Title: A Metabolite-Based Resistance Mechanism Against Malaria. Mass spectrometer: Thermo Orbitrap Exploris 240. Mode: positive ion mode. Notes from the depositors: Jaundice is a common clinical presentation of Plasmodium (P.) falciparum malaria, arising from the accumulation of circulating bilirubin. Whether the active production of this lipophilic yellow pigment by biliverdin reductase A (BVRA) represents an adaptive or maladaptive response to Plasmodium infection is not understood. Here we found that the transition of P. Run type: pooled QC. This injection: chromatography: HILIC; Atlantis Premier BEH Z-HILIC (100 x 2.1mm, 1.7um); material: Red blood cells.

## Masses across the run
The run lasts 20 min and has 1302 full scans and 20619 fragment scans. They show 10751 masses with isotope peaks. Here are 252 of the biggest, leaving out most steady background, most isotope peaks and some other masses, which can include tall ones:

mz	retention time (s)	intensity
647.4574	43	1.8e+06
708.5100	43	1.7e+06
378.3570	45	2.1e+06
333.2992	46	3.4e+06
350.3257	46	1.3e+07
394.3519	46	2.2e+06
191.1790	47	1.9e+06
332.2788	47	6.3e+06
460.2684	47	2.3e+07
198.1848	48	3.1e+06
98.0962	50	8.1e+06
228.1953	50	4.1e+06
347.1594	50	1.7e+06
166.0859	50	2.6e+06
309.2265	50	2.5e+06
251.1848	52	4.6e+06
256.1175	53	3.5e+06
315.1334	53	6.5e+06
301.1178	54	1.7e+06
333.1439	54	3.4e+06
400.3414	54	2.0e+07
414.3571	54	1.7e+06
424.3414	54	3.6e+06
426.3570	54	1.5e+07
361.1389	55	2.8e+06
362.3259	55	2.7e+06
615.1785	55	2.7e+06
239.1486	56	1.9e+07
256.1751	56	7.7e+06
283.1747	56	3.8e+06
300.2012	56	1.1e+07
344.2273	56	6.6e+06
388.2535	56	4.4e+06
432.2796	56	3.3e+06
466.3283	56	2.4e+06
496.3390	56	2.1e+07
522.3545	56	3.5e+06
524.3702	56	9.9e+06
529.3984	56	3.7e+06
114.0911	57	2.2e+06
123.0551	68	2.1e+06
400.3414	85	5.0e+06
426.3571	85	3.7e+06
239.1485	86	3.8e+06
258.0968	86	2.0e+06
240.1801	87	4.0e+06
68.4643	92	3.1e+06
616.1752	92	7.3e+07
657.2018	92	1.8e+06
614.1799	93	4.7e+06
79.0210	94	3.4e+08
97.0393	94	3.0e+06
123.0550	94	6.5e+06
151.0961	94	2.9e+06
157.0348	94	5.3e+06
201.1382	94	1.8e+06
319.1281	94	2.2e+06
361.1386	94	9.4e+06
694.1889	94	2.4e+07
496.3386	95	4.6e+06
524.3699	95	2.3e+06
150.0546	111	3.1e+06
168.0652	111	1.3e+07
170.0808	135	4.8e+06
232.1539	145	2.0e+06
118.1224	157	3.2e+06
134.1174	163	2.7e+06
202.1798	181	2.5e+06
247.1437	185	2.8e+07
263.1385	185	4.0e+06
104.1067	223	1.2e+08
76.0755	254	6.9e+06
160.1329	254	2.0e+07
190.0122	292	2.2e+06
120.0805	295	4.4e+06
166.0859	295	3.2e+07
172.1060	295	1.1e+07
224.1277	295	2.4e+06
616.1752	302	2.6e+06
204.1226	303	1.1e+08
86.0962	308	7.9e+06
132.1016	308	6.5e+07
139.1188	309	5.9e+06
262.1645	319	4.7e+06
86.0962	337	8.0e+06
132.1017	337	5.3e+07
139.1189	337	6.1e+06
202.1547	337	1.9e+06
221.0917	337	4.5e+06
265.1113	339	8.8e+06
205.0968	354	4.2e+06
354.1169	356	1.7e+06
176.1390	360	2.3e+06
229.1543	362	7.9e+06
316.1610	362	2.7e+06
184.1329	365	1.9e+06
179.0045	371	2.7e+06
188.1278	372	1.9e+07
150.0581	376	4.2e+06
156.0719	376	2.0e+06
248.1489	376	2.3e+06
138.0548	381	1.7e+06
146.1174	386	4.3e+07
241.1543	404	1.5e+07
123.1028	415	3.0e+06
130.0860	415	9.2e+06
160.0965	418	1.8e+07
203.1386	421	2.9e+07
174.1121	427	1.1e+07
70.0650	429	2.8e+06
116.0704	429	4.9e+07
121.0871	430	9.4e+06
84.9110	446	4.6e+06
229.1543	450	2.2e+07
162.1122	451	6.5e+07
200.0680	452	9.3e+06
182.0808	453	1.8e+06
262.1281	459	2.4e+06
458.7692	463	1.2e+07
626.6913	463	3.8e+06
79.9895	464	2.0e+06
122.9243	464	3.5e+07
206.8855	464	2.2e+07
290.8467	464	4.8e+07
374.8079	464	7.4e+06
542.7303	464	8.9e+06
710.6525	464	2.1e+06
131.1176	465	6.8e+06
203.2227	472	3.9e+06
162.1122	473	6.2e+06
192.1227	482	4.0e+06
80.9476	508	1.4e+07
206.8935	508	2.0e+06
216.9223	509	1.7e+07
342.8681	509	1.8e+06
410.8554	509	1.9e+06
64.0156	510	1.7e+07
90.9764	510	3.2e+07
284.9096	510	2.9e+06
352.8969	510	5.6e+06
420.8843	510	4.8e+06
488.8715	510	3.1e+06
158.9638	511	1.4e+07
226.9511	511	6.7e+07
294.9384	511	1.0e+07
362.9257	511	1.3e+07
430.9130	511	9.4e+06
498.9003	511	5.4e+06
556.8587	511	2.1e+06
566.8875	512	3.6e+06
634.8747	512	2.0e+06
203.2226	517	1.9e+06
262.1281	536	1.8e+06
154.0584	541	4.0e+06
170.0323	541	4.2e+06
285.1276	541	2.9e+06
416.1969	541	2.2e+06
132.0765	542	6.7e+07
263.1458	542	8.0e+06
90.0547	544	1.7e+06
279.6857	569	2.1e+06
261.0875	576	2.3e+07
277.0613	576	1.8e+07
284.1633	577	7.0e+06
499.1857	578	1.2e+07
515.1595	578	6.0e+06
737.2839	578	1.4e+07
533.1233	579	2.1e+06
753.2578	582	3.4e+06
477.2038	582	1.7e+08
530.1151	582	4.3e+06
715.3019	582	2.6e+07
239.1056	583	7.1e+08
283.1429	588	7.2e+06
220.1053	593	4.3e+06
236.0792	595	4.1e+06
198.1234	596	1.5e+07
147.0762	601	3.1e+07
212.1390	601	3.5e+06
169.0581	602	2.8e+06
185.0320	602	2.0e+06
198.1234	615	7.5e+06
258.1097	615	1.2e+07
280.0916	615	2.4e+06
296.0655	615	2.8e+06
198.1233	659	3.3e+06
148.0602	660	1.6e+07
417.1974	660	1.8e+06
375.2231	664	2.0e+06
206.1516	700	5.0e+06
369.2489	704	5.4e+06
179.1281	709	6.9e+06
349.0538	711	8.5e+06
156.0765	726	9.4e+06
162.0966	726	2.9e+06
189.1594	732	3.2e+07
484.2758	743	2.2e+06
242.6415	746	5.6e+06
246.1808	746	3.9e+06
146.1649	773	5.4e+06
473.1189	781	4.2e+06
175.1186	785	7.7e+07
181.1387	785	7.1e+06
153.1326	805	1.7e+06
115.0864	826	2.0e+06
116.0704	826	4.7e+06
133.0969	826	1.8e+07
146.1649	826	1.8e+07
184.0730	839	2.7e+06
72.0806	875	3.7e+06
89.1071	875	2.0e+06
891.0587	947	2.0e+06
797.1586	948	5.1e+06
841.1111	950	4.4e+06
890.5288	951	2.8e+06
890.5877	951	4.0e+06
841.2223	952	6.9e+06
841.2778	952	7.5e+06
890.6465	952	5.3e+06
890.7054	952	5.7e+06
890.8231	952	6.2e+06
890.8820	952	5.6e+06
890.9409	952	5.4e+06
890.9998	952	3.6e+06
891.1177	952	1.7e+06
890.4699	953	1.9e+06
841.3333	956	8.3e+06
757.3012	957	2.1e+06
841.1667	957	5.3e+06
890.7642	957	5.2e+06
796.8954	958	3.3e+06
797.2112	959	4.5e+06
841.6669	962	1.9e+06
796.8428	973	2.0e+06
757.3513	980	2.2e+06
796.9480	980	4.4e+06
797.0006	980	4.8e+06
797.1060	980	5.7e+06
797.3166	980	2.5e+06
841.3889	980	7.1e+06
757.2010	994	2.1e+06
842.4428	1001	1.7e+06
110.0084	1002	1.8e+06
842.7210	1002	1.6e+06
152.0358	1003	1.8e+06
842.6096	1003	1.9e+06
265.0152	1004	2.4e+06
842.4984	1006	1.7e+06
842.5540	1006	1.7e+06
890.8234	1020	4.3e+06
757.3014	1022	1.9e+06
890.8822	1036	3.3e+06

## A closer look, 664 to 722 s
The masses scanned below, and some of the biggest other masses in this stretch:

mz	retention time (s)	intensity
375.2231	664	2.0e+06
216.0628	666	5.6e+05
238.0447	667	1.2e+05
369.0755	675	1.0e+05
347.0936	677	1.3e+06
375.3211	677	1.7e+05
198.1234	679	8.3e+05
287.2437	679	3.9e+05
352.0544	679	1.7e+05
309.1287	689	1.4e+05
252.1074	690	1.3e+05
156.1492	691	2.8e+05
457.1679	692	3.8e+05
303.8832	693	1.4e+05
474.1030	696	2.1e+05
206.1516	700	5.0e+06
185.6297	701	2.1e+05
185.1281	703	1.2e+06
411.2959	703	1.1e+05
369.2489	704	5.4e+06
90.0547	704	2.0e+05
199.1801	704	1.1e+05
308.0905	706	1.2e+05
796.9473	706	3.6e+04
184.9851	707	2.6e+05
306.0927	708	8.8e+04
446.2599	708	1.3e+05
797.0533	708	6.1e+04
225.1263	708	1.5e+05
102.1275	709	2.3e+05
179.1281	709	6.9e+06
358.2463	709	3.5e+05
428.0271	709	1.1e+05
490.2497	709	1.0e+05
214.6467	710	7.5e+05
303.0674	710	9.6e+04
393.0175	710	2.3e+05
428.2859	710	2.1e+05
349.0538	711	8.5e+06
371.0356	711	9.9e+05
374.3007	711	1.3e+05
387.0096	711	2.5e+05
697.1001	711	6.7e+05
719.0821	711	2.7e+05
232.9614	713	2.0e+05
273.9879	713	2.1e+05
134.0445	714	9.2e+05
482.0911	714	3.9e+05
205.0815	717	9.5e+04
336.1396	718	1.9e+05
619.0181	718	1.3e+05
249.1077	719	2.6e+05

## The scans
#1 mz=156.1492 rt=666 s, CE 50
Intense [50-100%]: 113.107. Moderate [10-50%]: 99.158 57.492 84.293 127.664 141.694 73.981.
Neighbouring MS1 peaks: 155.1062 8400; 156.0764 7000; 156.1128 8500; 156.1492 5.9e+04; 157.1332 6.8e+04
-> Ion formula C8H18N3+; adduct and structure open. This scan alone may not settle the call. Some main peaks are unassigned, so the spectrum may be mixed.

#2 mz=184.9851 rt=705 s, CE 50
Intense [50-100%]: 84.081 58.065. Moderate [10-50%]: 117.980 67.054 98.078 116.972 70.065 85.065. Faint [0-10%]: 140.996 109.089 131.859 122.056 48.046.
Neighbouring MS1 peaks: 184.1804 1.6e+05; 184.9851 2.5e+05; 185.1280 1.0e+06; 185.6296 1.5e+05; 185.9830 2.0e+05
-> Reads as inorganic or metal-containing ion. This scan alone may not settle the call. The spectrum may be mixed.

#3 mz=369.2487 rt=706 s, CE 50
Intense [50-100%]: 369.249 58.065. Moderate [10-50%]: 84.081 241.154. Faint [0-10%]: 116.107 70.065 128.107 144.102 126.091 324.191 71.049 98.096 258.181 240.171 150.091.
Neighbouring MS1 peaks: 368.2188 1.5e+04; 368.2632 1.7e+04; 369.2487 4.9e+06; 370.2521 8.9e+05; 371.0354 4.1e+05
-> Tentative composition C18H33N4O4+.

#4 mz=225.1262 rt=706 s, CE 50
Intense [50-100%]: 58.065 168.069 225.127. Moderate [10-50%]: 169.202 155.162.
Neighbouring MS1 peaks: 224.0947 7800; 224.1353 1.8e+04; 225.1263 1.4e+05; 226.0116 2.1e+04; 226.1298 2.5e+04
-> Tentative composition C8H21N2O3S+.

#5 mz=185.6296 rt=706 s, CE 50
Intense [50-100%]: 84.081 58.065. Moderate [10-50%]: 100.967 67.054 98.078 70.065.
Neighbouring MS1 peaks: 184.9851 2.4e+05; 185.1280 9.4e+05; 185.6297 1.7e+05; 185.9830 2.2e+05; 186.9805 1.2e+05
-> Unassigned. The spectrum may be mixed.

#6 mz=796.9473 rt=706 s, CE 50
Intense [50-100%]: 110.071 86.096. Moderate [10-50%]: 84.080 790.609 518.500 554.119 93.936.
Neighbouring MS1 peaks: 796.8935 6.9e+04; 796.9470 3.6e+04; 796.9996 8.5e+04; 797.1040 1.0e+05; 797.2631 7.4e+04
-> Low-mass fragments fit 110.071 C5H8N3+, 86.096 C5H12N+, 84.080 C5H10N+. The spectrum may be mixed.

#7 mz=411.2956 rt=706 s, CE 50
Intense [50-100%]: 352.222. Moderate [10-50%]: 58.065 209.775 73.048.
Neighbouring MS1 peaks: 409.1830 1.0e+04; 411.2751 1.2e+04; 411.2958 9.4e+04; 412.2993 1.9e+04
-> Ion formula C21H39N4O4+; adduct and structure open. This scan alone may not settle the call.

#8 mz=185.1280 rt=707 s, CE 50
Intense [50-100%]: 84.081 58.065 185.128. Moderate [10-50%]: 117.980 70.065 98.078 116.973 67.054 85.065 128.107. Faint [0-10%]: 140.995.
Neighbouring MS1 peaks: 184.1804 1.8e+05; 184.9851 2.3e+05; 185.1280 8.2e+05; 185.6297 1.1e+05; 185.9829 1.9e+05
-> Reads as multiply charged ion. Another ion of the same compound would help confirm this.

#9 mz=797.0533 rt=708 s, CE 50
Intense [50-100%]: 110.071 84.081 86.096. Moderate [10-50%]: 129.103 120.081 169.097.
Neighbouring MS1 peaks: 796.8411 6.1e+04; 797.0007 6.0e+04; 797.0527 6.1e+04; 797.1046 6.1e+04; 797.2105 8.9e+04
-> Low-mass fragments fit 169.097 C8H13N2O2+, 110.071 C5H8N3+, 86.096 C5H12N+, 84.081 C5H10N+. The spectrum may be mixed.

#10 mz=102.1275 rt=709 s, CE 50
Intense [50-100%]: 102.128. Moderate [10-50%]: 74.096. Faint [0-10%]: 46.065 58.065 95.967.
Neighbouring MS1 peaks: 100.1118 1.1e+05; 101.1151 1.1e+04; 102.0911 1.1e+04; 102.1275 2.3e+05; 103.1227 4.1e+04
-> Likely Triethylamine, CCN(CC)CC (C6H15N, [M+H]+). Class: Organonitrogen compounds.
Candidates for C6H15N [M+H]+, with the chance of each: Triethylamine, CCN(CC)CC: 0.71 | something else: 0.29

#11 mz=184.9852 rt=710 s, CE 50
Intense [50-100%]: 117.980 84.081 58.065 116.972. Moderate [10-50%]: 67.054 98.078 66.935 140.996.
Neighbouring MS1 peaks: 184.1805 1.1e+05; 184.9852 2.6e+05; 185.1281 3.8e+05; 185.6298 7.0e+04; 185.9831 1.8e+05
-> Reads as inorganic or metal-containing ion. This scan alone may not settle the call. The spectrum may be mixed.

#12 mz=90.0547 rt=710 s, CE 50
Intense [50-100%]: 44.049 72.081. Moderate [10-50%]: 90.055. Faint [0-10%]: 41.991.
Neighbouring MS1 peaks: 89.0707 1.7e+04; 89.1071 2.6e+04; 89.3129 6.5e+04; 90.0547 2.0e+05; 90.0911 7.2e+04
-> C3H8NO2+; most likely C3H7NO2 as [M+H]+. No structure assigned.
Candidates for C3H7NO2 [M+H]+, with the chance of each: Sarcosine, CNCC(=O)O: 0.14 | Alanine, CC(N)C(=O)O: 0.03 | beta-Alanine, NCCC(=O)O: 0.03 | something else: 0.80

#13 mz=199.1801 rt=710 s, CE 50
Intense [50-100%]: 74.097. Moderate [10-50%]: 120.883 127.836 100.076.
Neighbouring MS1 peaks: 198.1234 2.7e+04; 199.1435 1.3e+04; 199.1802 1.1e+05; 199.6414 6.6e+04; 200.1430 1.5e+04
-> C11H23N2O+; most likely C11H22N2O as [M+H]+. No structure assigned. Class: Organic carbonic acids and derivatives.
Candidates for C11H22N2O [M+H]+, with the chance of each: 3-cyclohexyl-1,1-diethylurea, CCN(CC)C(=O)NC1CCCCC1: 0.37 | something else: 0.63

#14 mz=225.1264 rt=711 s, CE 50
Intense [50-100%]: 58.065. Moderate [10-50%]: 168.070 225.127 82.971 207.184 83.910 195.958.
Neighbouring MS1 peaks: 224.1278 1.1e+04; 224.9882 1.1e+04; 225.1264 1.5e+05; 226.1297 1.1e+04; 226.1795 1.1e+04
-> Ion formula C8H21N2O3S+; adduct and structure open. Class: Organic sulfonic acids and derivatives. This scan alone may not settle the call.

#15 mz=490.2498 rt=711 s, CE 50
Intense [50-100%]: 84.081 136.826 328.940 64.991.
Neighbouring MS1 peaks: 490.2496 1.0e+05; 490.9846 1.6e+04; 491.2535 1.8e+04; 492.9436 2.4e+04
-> Ion formula C20H36N5O9+; adduct and structure open. This scan alone may not settle the call. Some main peaks are unassigned, so the spectrum may be mixed.

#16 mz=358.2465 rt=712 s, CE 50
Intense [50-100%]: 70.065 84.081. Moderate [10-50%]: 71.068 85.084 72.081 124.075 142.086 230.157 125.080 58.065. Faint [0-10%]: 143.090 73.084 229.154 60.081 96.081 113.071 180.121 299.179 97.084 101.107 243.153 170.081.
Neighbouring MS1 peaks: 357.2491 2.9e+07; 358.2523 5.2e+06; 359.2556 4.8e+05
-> Low-mass fragments fit 142.086 C7H12NO2+, 124.075 C7H10NO+, 84.081 C5H10N+, 72.081 C4H10N+, 70.065 C4H8N+. The spectrum may be mixed.

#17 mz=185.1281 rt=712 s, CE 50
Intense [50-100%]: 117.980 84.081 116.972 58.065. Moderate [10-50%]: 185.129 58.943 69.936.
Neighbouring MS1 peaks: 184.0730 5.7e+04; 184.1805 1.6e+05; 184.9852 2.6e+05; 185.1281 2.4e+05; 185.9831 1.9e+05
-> Reads as multiply charged ion. Another ion of the same compound would help confirm this. The spectrum may be mixed.

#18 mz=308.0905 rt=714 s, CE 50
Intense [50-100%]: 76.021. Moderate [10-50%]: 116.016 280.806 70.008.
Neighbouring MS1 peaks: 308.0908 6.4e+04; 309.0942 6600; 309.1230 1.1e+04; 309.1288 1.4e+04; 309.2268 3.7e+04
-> Tentative composition C10H18N3O6S+.
Candidates for C10H17N3O6S [M+H]+, with the chance of each: Gly-Cys-Glu, NCC(=O)NC(CS)C(=O)NC(CCC(=O)O)C(=O)O: 0.17 | Cys-Gly-Glu, NC(CS)C(=O)NCC(=O)NC(CCC(=O)O)C(=O)O: 0.04 | something else: 0.79

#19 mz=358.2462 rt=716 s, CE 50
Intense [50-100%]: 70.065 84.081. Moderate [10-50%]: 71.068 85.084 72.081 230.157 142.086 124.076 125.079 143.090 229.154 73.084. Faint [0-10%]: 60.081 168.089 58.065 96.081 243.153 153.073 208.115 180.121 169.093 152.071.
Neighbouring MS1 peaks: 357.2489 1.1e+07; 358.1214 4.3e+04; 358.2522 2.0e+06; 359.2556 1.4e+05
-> Low-mass fragments fit 142.086 C7H12NO2+, 124.076 C7H10NO+, 84.081 C5H10N+, 72.081 C4H10N+, 70.065 C4H8N+. The spectrum may be mixed.

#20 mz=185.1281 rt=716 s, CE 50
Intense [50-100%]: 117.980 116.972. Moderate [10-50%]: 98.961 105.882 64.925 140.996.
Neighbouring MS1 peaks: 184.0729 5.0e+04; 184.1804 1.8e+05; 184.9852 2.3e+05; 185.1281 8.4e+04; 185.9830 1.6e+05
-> Ion formula C9H17N2O2+; adduct and structure open. This scan alone may not settle the call. Some main peaks are unassigned, so the spectrum may be mixed. The spectrum may be mixed.

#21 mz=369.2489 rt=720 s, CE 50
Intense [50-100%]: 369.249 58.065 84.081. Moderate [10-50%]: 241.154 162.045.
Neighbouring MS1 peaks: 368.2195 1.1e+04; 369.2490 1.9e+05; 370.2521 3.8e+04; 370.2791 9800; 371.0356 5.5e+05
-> Tentative composition C18H33N4O4+. This scan alone may not settle the call.

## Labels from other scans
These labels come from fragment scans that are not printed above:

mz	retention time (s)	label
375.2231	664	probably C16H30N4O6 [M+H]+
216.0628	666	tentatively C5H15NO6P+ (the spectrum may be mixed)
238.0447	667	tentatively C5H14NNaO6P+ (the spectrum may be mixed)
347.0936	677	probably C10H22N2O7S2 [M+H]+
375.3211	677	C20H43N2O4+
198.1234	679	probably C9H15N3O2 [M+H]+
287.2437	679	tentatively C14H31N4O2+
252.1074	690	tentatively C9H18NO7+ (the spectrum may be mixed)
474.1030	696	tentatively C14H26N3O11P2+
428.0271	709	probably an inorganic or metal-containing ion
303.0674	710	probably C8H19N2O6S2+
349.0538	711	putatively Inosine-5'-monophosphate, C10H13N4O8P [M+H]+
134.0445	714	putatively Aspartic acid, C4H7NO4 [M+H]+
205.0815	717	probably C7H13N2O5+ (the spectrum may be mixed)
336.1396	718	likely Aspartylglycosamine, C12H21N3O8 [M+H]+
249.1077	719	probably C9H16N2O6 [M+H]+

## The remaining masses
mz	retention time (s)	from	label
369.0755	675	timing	probably [M+Na]+ of the molecule that gives 347.0936 (C10H22N2O7S2)
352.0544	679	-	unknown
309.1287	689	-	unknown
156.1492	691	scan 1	probably C8H18N3+ (the spectrum may be mixed)
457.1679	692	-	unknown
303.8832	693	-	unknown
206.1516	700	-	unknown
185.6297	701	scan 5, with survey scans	probably an isotope peak of 185.1281
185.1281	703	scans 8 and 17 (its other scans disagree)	probably a multiply charged ion
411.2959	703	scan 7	probably C21H39N4O4+
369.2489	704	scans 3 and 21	tentatively C18H33N4O4+
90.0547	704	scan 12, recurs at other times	probably C3H7NO2 [M+H]+ (perhaps background, or a peak's tail)
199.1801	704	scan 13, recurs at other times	probably C11H22N2O [M+H]+ (perhaps background, or a peak's tail)
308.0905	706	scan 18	tentatively C10H18N3O6S+
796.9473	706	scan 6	unknown
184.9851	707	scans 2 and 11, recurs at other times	probably an inorganic or metal-containing ion (perhaps background, or a peak's tail)
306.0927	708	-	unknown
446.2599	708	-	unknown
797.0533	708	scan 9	unknown
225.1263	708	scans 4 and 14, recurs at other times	tentatively C8H21N2O3S+ (perhaps background, or a peak's tail)
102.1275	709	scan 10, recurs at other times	likely Triethylamine, C6H15N [M+H]+, usually a lab contaminant (perhaps background, or a peak's tail)
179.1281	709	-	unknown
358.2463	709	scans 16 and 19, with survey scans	probably an isotope peak of 357.2490
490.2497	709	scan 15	probably C20H36N5O9+ (the spectrum may be mixed)
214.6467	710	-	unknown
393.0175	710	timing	probably [M+2Na-H]+ of the molecule that gives 349.0538 (putatively Inosine-5'-monophosphate)
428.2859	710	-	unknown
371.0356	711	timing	probably [M+Na]+ of the molecule that gives 349.0538 (putatively Inosine-5'-monophosphate)
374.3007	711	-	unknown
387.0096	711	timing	probably [M+K]+ of the molecule that gives 349.0538 (putatively Inosine-5'-monophosphate)
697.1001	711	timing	probably [2M+H]+ of the molecule that gives 349.0538 (putatively Inosine-5'-monophosphate)
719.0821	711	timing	probably [2M+Na]+ of the molecule that gives 349.0538 (putatively Inosine-5'-monophosphate)
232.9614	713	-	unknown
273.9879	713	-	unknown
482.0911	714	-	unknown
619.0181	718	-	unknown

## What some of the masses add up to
- At 677 s, 2 masses probably come from one molecule, C10H22N2O7S2: 347.0936 [M+H]+ and 369.0755 [M+Na]+.
- At 711 s, 6 masses probably come from one molecule, putatively Inosine-5'-monophosphate (C10H13N4O8P): 349.0538 [M+H]+, 371.0356 [M+Na]+, 387.0096 [M+K]+, 393.0175 [M+2Na-H]+, 697.1001 [2M+H]+ and 719.0821 [2M+Na]+.